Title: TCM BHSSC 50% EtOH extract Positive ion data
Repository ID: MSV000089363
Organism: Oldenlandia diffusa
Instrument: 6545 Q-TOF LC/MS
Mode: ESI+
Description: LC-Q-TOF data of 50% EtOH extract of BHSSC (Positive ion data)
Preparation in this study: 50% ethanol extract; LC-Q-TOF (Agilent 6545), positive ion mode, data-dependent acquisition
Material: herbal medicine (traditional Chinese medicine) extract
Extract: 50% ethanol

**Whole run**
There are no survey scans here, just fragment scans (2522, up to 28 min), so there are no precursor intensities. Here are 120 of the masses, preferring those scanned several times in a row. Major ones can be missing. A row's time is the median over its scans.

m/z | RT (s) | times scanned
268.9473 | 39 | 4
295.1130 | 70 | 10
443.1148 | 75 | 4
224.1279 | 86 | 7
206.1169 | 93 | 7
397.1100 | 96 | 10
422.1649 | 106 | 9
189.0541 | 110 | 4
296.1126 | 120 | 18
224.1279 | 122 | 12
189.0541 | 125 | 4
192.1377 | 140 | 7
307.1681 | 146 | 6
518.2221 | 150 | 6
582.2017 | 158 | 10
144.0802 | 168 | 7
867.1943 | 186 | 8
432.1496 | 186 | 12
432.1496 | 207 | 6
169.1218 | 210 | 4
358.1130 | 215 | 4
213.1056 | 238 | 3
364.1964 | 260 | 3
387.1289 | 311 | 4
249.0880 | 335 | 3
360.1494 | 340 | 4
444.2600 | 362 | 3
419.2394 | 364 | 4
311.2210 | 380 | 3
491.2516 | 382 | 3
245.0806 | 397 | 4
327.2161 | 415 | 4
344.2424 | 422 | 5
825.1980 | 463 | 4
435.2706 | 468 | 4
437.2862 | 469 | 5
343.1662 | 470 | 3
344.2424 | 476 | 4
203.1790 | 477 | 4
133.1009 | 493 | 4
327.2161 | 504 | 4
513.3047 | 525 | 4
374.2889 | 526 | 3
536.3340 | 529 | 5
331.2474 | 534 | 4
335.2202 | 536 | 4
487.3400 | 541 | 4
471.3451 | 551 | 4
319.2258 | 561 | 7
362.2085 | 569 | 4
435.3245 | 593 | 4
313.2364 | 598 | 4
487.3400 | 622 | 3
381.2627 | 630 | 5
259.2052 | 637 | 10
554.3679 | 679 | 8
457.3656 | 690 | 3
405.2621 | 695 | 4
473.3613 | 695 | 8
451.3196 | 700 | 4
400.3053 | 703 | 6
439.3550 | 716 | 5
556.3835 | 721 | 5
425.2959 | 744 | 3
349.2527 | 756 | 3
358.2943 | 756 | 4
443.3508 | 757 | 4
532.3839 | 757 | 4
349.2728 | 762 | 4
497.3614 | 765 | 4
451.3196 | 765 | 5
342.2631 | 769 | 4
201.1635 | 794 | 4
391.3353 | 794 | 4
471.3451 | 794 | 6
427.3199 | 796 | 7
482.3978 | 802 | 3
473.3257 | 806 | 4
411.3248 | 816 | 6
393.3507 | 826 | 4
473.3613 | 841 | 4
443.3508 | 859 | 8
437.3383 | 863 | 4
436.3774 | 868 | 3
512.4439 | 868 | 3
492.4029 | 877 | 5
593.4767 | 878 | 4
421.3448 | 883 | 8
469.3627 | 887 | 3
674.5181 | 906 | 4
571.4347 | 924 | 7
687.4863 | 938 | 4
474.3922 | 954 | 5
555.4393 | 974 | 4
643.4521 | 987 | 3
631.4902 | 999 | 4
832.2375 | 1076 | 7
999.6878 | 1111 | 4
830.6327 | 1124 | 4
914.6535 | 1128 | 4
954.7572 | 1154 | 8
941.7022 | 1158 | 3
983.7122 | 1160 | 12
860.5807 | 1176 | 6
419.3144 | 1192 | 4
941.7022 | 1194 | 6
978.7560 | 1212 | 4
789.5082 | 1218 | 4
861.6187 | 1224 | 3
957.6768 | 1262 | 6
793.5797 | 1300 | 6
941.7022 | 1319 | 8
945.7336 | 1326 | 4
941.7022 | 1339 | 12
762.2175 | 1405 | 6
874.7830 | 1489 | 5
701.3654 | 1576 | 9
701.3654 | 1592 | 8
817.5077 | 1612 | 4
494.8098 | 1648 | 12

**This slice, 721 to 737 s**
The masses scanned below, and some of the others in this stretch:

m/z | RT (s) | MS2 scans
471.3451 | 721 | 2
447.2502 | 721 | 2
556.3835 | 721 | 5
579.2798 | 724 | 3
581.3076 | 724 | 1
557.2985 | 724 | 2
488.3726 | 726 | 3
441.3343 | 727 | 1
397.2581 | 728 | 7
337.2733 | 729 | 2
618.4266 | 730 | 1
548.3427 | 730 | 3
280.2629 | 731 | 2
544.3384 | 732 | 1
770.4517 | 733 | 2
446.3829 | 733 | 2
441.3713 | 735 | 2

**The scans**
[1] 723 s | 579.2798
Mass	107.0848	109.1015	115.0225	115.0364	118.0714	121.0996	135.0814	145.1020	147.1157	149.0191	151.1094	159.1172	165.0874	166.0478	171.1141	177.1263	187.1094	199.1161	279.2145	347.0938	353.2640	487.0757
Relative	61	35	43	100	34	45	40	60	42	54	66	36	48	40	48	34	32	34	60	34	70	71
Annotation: A weak lead: SQMG 16:0, C25H48O11S, [M+Na]+. This ion alone may not settle the call. Estimated probability 0.52.

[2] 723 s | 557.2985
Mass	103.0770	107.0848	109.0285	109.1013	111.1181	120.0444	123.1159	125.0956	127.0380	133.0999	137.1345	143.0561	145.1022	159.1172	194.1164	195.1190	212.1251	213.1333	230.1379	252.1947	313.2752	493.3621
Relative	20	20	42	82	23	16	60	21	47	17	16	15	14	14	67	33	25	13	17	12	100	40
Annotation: Appears at about the same time as scan 1, and the two masses fit one molecule, C25H48O11S, as [M+Na]+ there and [M+H]+ here. Assigned ions: 313.2752 C19H37O3+, 195.1190 C12H19S+, 127.0380 C6H7O3+, 123.1159 C9H15+, 109.1013 C8H13+, 109.0285 C6H5O2+. A weak lead: SQMG 16:0, C25H48O11S, [M+H]+. Estimated probability 0.64.

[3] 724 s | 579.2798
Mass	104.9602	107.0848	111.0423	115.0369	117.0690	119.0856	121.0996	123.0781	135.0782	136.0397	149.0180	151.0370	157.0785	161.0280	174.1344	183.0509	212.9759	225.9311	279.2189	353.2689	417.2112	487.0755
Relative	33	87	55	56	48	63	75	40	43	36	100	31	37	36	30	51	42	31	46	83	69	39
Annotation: Assigned ions: 417.2112 C20H33O9+, 353.2689 C21H37O4+, 183.0509 C5H11O7+, 119.0856 C9H11+, 111.0423 C6H7O2+, 107.0848 C8H11+. Tentative composition C30H43O11+.

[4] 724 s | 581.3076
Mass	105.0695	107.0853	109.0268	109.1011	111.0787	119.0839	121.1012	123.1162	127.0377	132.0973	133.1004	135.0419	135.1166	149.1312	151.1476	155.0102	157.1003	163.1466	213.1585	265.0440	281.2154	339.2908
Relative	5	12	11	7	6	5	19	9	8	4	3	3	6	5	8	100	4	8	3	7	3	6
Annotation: Candidate ion formulas, none certain: C32H46NaO8+ 0.13. Small ions: 151.1476 C11H19+, 135.1166 C10H15+, 123.1162 C9H15+, 109.1011 C8H13+, 107.0853 C8H11+.

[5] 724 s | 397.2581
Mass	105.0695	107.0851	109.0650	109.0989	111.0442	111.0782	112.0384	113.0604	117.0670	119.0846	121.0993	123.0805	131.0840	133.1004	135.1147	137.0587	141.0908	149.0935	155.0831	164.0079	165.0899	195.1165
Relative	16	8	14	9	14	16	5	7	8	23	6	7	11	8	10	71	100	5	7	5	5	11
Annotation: Assigned ions: 141.0908 C8H13O2+, 137.0587 C8H9O2+, 119.0846 C9H11+, 111.0442 C6H7O2+, 109.0650 C7H9O+, 105.0695 C8H9+. Tentative composition C22H37O6+. Estimated probability 0.64.
Possible structures for C22H36O6 [M+H]+ (probability): 4,6-di-O-acetyl hygrophorone A12, CCCCCCCCCCCCC(OC(C)=O)C1(O)C(=O)C=CC1OC(C)=O: 0.38 | 1,4-di-O-acetyl hygrophorone E12, CCCCCCCCCCCCC(=O)C1(O)C(OC(C)=O)C=CC1OC(C)=O: 0.10 | none of these: 0.52

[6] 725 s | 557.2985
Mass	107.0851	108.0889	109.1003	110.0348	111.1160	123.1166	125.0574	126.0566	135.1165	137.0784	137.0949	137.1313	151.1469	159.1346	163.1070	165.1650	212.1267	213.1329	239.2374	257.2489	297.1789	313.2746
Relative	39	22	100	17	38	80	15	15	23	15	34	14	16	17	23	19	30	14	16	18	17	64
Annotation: Elutes with scan 1, and together they fit one molecule, C25H48O11S, as [M+Na]+ there and [M+H]+ here. That would make the ion C25H49O11S+.

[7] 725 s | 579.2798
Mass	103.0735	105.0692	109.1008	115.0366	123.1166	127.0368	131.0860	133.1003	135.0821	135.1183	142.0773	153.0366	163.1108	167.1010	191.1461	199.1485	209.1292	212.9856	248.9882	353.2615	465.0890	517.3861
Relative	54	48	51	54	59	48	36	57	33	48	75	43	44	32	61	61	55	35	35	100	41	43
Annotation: Tentative composition C25H48NaO11S+. This ion alone may not settle the call. Estimated probability 0.80.

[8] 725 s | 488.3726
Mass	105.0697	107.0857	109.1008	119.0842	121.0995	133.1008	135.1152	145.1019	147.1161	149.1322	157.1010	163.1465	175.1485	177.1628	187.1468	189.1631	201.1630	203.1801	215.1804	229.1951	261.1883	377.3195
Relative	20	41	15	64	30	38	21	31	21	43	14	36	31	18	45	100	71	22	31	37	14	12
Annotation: Composition C30H50NO4+; not identified further. Estimated probability 1.00. Class: Prenol lipids.

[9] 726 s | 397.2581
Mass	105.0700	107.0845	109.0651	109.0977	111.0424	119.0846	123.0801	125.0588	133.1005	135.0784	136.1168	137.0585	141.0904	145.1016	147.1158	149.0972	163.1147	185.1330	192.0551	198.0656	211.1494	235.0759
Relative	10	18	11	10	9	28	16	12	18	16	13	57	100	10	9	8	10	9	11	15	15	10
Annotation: Peaks explained: 141.0904 C8H13O2+, 137.0585 C8H9O2+, 119.0846 C9H11+, 107.0845 C8H11+. Tentative composition C22H37O6+. Estimated probability 0.59.

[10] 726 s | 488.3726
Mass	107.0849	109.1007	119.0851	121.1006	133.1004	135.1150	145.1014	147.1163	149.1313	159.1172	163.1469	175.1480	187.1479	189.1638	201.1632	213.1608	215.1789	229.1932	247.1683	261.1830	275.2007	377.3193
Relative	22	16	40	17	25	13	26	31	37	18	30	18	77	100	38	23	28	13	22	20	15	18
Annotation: Composition C30H50NO4+; not identified further. Estimated probability 1.00. Class: Prenol lipids.

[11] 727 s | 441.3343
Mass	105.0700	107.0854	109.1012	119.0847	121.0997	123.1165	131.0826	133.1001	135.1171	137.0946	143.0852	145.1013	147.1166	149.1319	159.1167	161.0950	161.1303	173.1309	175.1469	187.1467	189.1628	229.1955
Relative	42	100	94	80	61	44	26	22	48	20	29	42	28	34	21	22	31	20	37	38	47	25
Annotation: Tentative composition C29H45O3+. Estimated probability 0.63.

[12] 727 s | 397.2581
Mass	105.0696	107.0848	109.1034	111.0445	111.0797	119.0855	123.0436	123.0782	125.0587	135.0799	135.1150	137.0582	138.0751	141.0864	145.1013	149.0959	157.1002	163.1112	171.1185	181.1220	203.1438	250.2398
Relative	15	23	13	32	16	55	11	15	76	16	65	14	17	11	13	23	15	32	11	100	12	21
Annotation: Fragments: 181.1220 C11H17O2+, 135.1150 C10H15+, 125.0587 C7H9O2+, 119.0855 C9H11+. Tentative composition C22H37O6+. Estimated probability 0.54.

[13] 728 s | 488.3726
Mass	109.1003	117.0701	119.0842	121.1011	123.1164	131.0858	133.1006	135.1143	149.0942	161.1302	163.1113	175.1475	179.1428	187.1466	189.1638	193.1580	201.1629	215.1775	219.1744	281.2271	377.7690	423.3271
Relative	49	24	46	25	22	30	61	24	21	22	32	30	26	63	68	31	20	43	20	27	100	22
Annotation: Fragment formulas: 189.1638 C14H21+, 187.1466 C14H19+. Tentative composition C30H50NO4+. Estimated probability 0.61.

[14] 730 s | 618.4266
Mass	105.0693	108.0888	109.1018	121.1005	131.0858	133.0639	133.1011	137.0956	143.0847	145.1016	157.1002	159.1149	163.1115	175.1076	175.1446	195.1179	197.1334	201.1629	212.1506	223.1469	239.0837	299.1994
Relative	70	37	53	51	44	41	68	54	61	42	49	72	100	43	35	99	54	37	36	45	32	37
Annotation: Small ions: 145.1016 C11H13+, 131.0858 C10H11+, 109.1018 C8H13+, 105.0693 C8H9+.

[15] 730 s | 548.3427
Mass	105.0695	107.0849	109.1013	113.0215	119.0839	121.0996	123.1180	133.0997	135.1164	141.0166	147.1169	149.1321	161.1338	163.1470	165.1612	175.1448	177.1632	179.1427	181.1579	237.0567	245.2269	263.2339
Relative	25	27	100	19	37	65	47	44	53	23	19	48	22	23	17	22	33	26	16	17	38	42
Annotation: Candidate ion formulas, none certain: C27H50NO10+ 0.54. Assuming C27H50NO10+: peaks explained: 149.1321 C11H17+, 135.1164 C10H15+, 109.1013 C8H13+.

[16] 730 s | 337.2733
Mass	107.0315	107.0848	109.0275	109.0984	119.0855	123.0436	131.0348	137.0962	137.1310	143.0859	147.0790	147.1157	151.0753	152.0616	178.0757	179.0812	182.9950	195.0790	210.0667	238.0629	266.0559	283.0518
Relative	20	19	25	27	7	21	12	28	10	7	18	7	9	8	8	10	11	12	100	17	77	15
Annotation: Peaks explained: 137.0962 C9H13O+, 123.0436 C7H7O2+, 109.0275 C6H5O2+. Tentative composition C21H37O3+. Much of the strong signal is not assigned to this ion.

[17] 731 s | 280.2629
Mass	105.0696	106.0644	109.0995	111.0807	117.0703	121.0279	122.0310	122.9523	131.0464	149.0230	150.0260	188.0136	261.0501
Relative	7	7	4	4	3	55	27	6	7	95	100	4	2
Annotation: Tentative composition C18H34NO+. This ion alone may not settle the call. Much of the strong signal is not assigned to this ion.

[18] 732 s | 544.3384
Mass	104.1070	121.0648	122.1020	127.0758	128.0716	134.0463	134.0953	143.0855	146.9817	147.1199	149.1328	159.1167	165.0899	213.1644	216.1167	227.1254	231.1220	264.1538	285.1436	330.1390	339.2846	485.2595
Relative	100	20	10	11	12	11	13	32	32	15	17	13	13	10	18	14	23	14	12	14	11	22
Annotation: Fragments: 485.2595 C23H43NaO7P+, 149.1328 C11H17+, 146.9817 C2H5NaO4P+, 143.0855 C11H11+, 121.0648 C8H9O+, 104.1070 C5H14NO+. A weak lead: LPC 18:1, C26H52NO7P, [M+Na]+. Estimated probability 0.59.

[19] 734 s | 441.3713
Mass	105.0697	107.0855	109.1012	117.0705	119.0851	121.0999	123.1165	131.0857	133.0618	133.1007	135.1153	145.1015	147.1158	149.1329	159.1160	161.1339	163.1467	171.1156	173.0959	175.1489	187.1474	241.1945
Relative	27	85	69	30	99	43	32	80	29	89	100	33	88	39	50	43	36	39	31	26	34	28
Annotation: Assigned product ions: 147.1158 C11H15+, 135.1153 C10H15+, 119.0851 C9H11+, 107.0855 C8H11+. Composition C30H49O2+; not identified further. Estimated probability 1.00.

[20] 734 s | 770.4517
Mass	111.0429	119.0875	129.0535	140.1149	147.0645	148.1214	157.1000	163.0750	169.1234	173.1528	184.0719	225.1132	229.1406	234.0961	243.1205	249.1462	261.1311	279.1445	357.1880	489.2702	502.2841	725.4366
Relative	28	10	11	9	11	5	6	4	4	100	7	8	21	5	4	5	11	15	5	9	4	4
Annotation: [M+NH4]+ of C36H64O16; a weak lead is CCC(C)C(O)C(=O)OC(C(=O)OC(C(=O)OC(C(=O)OC(C(=O)OCC(O)C(O)C(O)C(O)CO)C(C)CC)C(C)CC)C(C)CC)C(C)CC or something close to it. Estimated probability 0.61. Class: Peptidomimetics.
Possible structures for C36H64O16 [M+NH4]+ (probability): CCC(C)C(O)C(=O)OC(C(=O)OC(C(=O)OC(C(=O)OC(C(=O)OCC(O)C(O)C(O)C(O)CO)C(C)CC)C(C)CC)C(C)CC)C(C)CC: 0.43 | Hormonemate D, CCC(C)C(O)C(=O)OC(C(=O)OC(C(=O)OC(C(=O)OC(C(=O)OC(CO)C(O)C(O)C(O)CO)C(C)CC)C(C)CC)C(C)CC)C(C)CC: 0.14 | Hormonemate C, CCC(C)C(O)C(=O)OC(C(=O)OC(C(=O)OC(C(=O)OC(C(=O)OC(C(O)CO)C(O)C(O)CO)C(C)CC)C(C)CC)C(C)CC)C(C)CC: 0.10 | none of these: 0.33

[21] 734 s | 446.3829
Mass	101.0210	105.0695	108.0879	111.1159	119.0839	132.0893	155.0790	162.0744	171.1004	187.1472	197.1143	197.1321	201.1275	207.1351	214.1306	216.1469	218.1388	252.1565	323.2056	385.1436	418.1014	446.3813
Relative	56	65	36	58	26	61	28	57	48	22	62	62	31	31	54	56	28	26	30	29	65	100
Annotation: Small ions: 111.1159 C8H15+, 105.0695 C8H9+.

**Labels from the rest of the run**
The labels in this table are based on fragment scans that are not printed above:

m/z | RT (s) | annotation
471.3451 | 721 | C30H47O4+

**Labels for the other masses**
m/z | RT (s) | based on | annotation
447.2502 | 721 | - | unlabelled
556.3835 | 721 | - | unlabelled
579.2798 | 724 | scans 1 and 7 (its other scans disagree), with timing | probably [M+Na]+ of the molecule that gives 557.2985 (tentatively SQMG 16:0)
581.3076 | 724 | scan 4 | unlabelled
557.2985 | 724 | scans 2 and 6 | tentatively SQMG 16:0, C25H48O11S [M+H]+
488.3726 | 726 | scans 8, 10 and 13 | C30H50NO4+
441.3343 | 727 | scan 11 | tentatively C29H45O3+
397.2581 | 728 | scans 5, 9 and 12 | tentatively C22H37O6+
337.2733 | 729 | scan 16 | tentatively C21H37O3+ (the spectrum may be mixed)
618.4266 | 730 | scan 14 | unlabelled
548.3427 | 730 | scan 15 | unlabelled
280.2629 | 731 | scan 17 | tentatively C18H34NO+ (the spectrum may be mixed)
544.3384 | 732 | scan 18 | tentatively LPC 18:1, C26H52NO7P [M+Na]+
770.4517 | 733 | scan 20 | tentatively CCC(C)C(O)C(=O)OC(C(=O)OC(C(=O)OC(C(=O)OC(C(=O)OCC(O)C(O)C(O)C(O)CO)C(C)CC)C(C)CC)C(C)CC)C(C)CC or an isomer, C36H64O16 [M+NH4]+
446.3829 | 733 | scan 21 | unlabelled
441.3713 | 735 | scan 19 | C30H49O2+

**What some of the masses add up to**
- At 724 s, 2 masses probably come from one molecule, tentatively SQMG 16:0 (C25H48O11S): 557.2985 [M+H]+ and 579.2798 [M+Na]+.